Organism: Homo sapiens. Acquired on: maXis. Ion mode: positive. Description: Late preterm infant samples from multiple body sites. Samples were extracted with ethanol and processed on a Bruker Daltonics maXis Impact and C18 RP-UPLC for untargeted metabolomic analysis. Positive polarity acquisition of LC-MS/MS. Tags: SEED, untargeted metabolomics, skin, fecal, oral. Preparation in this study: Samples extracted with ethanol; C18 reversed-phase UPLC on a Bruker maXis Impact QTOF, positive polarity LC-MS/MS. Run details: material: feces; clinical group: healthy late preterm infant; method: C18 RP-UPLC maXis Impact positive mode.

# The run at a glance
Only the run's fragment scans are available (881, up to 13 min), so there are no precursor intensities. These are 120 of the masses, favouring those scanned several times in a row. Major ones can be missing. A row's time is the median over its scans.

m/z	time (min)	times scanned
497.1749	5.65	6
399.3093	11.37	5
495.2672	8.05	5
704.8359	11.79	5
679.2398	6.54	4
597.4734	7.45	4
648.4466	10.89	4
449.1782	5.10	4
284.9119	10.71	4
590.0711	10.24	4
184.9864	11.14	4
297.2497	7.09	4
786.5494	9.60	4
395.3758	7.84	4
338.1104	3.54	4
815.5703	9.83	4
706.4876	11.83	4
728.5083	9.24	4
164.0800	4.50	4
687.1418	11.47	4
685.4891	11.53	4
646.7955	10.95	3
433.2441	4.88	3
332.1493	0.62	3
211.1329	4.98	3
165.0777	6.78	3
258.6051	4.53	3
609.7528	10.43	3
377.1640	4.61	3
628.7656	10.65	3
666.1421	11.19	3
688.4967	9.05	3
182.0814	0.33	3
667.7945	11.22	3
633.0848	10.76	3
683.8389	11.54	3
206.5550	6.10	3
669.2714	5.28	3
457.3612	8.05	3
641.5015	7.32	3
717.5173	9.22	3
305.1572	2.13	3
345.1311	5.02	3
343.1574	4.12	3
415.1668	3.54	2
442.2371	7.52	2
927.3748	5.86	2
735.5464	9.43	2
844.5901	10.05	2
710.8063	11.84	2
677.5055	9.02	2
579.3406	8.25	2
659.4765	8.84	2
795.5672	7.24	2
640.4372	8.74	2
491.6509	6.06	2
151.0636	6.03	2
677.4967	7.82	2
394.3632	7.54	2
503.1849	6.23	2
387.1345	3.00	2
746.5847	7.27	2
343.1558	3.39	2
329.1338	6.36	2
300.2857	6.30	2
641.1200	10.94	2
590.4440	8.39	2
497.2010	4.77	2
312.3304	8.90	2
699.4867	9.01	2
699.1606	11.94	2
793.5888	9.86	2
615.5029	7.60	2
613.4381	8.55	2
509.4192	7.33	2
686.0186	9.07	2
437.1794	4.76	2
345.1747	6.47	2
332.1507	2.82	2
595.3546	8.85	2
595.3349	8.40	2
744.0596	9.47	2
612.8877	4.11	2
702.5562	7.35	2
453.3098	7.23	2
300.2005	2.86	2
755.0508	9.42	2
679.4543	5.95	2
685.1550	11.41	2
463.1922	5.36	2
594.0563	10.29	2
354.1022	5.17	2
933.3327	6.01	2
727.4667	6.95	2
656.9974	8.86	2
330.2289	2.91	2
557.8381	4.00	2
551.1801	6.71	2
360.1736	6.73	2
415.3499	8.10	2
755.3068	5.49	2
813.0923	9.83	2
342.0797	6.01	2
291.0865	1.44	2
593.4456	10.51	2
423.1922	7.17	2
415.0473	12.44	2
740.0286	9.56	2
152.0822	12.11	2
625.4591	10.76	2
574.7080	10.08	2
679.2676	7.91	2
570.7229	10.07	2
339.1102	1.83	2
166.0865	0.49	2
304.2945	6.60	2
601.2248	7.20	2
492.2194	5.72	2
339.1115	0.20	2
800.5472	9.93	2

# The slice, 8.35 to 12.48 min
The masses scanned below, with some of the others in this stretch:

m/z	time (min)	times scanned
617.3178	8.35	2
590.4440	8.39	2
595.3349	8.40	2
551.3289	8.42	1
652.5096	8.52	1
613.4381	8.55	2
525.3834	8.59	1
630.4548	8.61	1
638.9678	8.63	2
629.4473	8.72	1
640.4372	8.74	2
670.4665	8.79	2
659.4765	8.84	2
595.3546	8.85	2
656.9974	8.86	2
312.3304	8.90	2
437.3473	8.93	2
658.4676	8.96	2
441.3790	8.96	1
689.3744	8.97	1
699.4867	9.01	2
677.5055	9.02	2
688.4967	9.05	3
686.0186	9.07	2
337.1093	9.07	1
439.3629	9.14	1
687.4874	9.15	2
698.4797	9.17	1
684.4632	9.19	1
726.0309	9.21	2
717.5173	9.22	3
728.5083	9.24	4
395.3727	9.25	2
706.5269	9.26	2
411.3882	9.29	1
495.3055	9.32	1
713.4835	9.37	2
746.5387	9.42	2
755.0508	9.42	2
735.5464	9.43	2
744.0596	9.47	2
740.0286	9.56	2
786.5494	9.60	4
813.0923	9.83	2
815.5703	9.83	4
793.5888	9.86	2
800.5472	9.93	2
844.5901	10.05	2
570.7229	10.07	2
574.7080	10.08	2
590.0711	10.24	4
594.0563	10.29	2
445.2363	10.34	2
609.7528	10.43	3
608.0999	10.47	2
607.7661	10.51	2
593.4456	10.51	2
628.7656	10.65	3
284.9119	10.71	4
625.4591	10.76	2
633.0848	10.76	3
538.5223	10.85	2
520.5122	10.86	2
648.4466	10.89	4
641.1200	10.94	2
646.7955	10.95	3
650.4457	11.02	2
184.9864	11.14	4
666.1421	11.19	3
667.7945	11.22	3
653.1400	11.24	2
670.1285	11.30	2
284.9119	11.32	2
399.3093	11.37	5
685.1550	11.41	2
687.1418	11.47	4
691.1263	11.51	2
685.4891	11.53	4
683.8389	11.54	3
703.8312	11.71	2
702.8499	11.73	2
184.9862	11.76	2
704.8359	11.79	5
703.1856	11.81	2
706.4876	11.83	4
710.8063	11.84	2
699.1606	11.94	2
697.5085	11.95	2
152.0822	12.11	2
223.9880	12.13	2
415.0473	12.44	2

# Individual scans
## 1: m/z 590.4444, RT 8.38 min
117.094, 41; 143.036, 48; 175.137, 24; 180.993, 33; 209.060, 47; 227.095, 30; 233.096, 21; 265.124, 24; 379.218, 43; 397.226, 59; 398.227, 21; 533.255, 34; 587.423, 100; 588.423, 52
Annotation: No annotation.

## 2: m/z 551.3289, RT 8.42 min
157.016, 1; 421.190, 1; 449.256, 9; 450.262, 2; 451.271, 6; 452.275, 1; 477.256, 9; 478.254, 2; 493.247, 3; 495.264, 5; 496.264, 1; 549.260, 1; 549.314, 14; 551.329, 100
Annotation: Likely formula C33H43FN2O4 ([M+H]+, ion C33H44FN2O4+). A better scan would help confirm this.
Structure candidates for C33H43FN2O4 [M+H]+, most likely first:
- Cc1nc2c(cc(C3CCC(C)(C)CC3)n2C)c(-c2cc(F)c3c(c2C)CCCO3)c1C(OC(C)(C)C)C(=O)O: 0.27
- not listed: 0.73
Peaks:
- 477.256: C29H34FN2O3+ (C4H10O lost)
- 493.247: C29H34FN2O4+ (C4H10 lost)
- 495.264: C29H36FN2O4+ (C4H8 lost)
- 551.329: C33H44FN2O4+ precursor

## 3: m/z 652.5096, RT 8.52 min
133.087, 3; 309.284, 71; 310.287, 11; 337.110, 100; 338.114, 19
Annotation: Composition C34H70NO10+; not identified further.

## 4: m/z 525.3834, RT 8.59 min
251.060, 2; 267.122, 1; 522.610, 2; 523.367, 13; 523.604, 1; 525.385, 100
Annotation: Tentative composition C28H54NaO7+. A better scan would help confirm this.

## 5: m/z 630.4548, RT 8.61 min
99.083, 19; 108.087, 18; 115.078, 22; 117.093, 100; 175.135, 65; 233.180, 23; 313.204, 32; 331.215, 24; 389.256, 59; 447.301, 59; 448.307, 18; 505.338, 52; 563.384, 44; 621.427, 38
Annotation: Tentative composition C32H65NNaO9+. This ion alone may not settle the call.
Peaks:
- 313.204: C17H29O5+
- 447.301: C23H43O8+

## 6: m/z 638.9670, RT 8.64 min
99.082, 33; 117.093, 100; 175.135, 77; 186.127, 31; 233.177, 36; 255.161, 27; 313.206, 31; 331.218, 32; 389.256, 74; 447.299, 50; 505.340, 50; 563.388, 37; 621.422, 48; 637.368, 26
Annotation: By mass alone: 117.093 C6H13O2+.

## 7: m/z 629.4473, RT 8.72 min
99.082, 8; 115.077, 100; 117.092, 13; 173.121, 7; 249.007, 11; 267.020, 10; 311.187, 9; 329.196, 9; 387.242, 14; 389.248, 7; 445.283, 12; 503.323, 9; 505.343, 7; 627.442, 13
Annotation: Tentative composition C36H62NaO7+. A better scan would help confirm this.
Peaks:
- 99.082: C6H11O+
- 115.077: C6H11O2+
- 117.092: C6H13O2+
- 387.242: C20H35O7+

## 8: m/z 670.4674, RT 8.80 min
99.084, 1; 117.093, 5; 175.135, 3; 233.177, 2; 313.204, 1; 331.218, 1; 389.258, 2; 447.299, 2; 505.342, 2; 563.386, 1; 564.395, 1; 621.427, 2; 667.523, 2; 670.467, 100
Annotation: Not annotated.

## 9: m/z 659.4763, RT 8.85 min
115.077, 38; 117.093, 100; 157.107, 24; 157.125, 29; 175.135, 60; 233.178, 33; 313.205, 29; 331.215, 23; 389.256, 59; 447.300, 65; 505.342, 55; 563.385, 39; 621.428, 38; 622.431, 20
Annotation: By mass alone: 117.093 C6H13O2+.

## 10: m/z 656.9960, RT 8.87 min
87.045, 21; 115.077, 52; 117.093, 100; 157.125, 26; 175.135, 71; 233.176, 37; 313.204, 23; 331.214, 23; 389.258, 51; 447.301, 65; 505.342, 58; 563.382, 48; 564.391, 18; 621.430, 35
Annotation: By mass alone: 157.125 C9H17O2+, 87.045 C4H7O2+.

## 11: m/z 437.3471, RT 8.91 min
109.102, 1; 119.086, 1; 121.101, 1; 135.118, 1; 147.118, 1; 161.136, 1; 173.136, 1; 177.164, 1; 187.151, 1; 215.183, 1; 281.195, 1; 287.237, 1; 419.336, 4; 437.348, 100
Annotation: Composition C30H45O2+; not identified further. Likely class: Prenol lipids. A better scan would help confirm this.
Structure candidates for C30H44O2 [M+H]+, most likely first:
- CC1CCC2(C)CCC3(C)C(=CC(=O)C4C5(C)C=CC(=O)C(C)(C)C5CCC43C)C2C1C (in silico): 0.05
- CC1(C)CCC2(C)CCC3(C)C(=CC(=O)C4C5(C)C=CC(=O)C(C)(C)C5CCC43C)C2C1 (in silico): 0.05
- not listed: 0.90
Peaks:
- 109.102: C8H13+
- 119.086: C9H11+
- 121.101: C9H13+
- 135.118: C10H15+
- 147.118: C11H15+
- 177.164: C13H21+
- 187.151: C14H19+
- 287.237: C20H31O+
- 419.336: C30H43O+ (H2O lost)
- 437.348: C30H45O2+ precursor

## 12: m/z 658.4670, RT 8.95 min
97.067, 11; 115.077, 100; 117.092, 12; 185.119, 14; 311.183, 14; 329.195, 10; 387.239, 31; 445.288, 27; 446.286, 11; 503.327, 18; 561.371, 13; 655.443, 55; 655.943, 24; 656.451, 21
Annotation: Candidate ion formulas, none certain: C39H64NO7+ 0.24. By mass alone: 97.067 C6H9O+.

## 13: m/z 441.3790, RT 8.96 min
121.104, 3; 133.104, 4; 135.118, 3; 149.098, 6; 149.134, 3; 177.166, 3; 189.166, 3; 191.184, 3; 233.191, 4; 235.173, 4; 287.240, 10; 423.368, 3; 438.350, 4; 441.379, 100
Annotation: Precursor loses H2O to 423.368. By mass alone: 149.134 C11H17+, 135.118 C10H15+.

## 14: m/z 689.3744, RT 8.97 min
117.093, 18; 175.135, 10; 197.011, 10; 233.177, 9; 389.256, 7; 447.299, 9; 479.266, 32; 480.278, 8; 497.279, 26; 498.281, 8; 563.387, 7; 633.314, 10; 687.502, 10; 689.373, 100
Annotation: Precursor loses C4H8 to 633.314. By mass alone: 117.093 C6H13O2+.

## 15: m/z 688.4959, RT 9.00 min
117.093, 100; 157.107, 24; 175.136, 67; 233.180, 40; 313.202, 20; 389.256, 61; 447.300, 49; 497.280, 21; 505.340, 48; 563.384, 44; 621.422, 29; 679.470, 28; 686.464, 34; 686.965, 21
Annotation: Tentative composition C37H70NO10+. This ion alone may not settle the call.
Peaks:
- 117.093: C6H13O2+
- 313.202: C17H29O5+
- 389.256: C20H37O7+
- 447.300: C23H43O8+
- 505.340: C26H49O9+
- 563.384: C29H55O10+

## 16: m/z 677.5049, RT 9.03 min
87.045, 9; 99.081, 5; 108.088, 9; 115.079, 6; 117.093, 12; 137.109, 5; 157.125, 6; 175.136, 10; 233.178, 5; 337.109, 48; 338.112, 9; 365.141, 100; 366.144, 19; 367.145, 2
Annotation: Tentative composition C37H70N2NaO7+. A better scan would help confirm this.

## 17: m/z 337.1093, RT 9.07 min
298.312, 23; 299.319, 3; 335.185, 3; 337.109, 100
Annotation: Tentative composition C18H18NaO5+. A better scan would help confirm this.

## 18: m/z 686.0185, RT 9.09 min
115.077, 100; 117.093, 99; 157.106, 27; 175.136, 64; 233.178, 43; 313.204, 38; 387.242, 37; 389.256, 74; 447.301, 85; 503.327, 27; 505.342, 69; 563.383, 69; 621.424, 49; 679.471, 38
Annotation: No annotation.

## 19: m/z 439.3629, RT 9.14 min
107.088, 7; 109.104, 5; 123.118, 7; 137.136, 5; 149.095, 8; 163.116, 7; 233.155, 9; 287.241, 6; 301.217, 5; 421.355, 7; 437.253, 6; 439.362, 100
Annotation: Likely formula C30H46O2 ([M+H]+, ion C30H47O2+). A better scan would help confirm this.
Structure candidates for C30H46O2 [M+H]+, most likely first:
- CC1(CO)CCC2(C)CCC3(C)C(=CC(=O)C4C5(C)CC=CC(C)(C)C5CCC43C)C2C1: 0.06
- CC1CCC2(C)CCC3(C)C(=CC(=O)C4C5(C)CCC(=O)C(C)(C)C5CCC43C)C2C1C: 0.05
- Olean-12-ene-3,11-dione, CC1(C)CCC2(C)CCC3(C)C(=CC(=O)C4C5(C)CCC(=O)C(C)(C)C5CCC43C)C2C1: 0.03
- not listed: 0.86
Peaks:
- 107.088: C8H11+
- 123.118: C9H15+
- 149.095: C10H13O+
- 233.155: C15H21O2+
- 287.241: C20H31O+
- 301.217: C20H29O2+
- 439.362: C30H47O2+ precursor

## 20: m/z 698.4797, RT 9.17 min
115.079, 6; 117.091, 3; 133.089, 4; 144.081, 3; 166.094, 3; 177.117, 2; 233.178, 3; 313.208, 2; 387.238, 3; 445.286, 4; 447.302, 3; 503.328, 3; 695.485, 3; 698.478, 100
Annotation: Tentative composition C38H69NO8P+. A better scan would help confirm this.
Peaks:
- 117.091: C6H13O2+
- 144.081: C10H10N+
- 447.302: C27H44O3P+
- 698.478: C38H69NO8P+ precursor

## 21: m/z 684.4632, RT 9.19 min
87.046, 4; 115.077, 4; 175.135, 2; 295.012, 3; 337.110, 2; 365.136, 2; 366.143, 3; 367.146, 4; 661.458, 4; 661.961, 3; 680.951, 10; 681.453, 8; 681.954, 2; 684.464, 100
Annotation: By mass alone: 87.046 C4H7O2+.

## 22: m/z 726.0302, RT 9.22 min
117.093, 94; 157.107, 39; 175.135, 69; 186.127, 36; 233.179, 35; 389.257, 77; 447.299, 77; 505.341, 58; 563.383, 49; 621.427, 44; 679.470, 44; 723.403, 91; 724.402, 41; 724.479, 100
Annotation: Not annotated.

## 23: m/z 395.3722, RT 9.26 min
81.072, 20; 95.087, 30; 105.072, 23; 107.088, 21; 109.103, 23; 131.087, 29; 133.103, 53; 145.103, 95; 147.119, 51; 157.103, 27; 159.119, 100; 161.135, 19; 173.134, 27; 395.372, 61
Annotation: Tentative composition C29H47+. A better scan would help confirm this.
Structure candidates, most likely first:
- Ikshusterol, CCC(CCC(C)C1CCC2C3C(O)C=C4CC(O)CCC4(C)C3CCC12C)C(C)C as [M+H-2H2O]+: 0.13
- Stigmast-4-ene-3,6-diol, CCC(CCC(C)C1CCC2C3CC(O)C4=CC(O)CCC4(C)C3CCC12C)C(C)C as [M+H-2H2O]+: 0.03
- CCC(CCC(C)C1CCC2C3C=CC4=CC=CCC4(C)C3CCC12C)C(C)C as [M+H]+: 0.03
- not listed: 0.81
Peaks:
- 95.087: C7H11+
- 105.072: C8H9+
- 107.088: C8H11+
- 109.103: C8H13+
- 131.087: C10H11+
- 133.103: C10H13+
- 145.103: C11H13+
- 147.119: C11H15+
- 157.103: C12H13+
- 159.119: C12H15+
- 173.134: C13H17+
- 395.372: C29H47+ precursor

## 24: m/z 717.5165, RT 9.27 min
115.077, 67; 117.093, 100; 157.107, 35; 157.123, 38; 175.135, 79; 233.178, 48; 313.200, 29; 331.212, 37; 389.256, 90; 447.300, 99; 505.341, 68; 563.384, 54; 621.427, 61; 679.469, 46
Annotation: Candidate ion formulas, none certain: C39H73O11+ 0.14. By mass alone: 117.093 C6H13O2+.

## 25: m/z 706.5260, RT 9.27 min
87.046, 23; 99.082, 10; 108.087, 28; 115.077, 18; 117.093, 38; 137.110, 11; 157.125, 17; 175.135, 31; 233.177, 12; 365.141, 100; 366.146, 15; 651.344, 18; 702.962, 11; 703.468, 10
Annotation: By mass alone: 117.093 C6H13O2+, 115.077 C6H11O2+, 99.082 C6H11O+, 87.046 C4H7O2+.

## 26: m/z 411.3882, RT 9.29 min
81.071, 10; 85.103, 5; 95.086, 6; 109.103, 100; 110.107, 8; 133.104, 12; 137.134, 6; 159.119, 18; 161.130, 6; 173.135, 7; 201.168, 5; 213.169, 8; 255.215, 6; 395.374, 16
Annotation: Likely formula C26H50O3 ([M+H]+, ion C26H51O3+). A better scan would help confirm this.
Peaks:
- 81.071: C6H9+
- 95.086: C7H11+
- 109.103: C8H13+
- 137.134: C10H17+
- 159.119: C12H15+
- 173.135: C13H17+

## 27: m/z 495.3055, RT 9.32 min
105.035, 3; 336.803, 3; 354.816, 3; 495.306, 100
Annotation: Composition C29H45NaO3P+; not identified further. This ion alone may not settle the call.

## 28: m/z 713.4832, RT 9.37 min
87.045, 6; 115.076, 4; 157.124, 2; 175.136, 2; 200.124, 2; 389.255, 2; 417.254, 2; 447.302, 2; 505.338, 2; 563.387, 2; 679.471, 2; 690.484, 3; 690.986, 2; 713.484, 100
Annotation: By mass alone: 157.124 C9H17O2+, 87.045 C4H7O2+.

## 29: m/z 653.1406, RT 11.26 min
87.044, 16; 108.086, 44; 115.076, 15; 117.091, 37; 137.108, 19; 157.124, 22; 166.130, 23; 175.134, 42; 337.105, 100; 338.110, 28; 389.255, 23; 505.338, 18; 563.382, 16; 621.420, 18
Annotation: By mass alone: 157.124 C9H17O2+, 87.044 C4H7O2+.

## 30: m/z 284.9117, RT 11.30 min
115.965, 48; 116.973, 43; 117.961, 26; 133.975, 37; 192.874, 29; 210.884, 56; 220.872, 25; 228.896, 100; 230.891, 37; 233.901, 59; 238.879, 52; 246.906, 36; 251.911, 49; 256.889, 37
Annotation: Reads as inorganic or metal-containing ion.

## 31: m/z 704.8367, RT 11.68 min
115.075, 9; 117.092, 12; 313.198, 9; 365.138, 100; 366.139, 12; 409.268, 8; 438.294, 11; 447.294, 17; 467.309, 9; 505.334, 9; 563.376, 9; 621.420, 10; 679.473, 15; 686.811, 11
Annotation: Unknown.

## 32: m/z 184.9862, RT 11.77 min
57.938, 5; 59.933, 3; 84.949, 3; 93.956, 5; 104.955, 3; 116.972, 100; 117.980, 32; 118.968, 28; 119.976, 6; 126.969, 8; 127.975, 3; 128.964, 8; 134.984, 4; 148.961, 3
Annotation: Reads as inorganic or metal-containing ion.

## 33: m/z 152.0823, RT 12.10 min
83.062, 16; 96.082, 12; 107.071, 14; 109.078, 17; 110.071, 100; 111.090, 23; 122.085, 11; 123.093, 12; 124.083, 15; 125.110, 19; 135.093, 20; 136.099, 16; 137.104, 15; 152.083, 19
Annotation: Tentative composition C7H10N3O+. A better scan would help confirm this.

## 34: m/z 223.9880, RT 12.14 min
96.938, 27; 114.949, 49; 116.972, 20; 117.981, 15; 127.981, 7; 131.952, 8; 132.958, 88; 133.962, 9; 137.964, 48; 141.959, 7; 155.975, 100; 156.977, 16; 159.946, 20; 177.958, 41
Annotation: Reads as inorganic or metal-containing ion.

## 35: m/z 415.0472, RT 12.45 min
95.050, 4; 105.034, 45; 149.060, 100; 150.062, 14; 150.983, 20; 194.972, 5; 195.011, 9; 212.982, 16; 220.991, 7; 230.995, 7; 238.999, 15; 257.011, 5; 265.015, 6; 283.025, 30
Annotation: Unknown.

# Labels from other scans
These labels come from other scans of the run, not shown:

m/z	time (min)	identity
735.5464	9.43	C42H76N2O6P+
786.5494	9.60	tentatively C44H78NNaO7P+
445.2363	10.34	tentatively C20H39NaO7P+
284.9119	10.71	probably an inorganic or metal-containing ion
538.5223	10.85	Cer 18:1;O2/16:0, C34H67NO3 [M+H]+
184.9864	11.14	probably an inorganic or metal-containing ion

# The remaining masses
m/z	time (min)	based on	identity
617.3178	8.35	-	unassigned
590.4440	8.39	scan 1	unassigned
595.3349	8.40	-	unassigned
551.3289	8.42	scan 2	probably C33H43FN2O4 [M+H]+
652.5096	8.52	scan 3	probably C34H70NO10+
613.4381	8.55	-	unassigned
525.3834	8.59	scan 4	tentatively C28H54NaO7+
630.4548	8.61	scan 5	tentatively C32H65NNaO9+
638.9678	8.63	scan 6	unassigned
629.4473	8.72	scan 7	tentatively C36H62NaO7+
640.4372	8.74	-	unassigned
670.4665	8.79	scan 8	unassigned
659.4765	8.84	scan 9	unassigned
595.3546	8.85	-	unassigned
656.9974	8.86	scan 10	unassigned
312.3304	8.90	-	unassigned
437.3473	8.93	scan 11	probably C30H45O2+
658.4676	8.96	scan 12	unassigned
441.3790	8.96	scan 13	unassigned
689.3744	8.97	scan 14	unassigned
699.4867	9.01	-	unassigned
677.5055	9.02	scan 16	tentatively C37H70N2NaO7+
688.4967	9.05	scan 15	tentatively C37H70NO10+
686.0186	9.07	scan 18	unassigned
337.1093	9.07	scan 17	tentatively C18H18NaO5+
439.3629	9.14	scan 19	probably C30H46O2 [M+H]+
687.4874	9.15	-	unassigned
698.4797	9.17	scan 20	tentatively C38H69NO8P+
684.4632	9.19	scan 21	unassigned
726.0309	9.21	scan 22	unassigned
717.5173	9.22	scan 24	unassigned
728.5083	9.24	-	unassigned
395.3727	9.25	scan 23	tentatively C29H47+
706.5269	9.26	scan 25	unassigned
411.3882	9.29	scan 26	probably C26H50O3 [M+H]+
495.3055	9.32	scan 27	probably C29H45NaO3P+
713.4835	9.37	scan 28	unassigned
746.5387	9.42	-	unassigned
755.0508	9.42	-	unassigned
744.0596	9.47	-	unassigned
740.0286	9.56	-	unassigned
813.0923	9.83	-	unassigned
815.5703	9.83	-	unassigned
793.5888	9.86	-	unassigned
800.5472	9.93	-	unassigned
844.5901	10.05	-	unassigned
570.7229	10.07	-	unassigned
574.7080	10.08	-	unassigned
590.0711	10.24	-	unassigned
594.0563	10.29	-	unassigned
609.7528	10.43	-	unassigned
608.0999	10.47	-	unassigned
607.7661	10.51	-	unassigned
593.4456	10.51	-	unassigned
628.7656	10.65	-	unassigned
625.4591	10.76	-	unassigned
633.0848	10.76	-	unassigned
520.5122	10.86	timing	probably [M+H-H2O]+ of the molecule that gives 538.5223 (Cer 18:1;O2/16:0)
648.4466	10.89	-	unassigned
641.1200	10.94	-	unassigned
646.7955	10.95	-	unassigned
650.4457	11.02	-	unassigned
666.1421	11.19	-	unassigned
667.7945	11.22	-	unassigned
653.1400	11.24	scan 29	unassigned
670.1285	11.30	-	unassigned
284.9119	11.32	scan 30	probably an inorganic or metal-containing ion
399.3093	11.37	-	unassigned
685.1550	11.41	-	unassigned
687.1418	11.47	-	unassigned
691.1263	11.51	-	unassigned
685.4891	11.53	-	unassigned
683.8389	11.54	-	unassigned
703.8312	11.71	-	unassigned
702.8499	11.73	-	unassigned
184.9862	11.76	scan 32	probably an inorganic or metal-containing ion
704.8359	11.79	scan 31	unassigned
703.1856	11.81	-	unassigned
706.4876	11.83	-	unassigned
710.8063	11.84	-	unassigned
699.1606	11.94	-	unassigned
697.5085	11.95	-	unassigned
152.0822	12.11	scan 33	tentatively C7H10N3O+
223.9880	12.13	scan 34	probably an inorganic or metal-containing ion
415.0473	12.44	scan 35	unassigned

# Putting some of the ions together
- At 10.85 min, 2 masses probably come from one molecule, Cer 18:1;O2/16:0 (C34H67NO3): 538.5223 [M+H]+ and 520.5122 [M+H-H2O]+.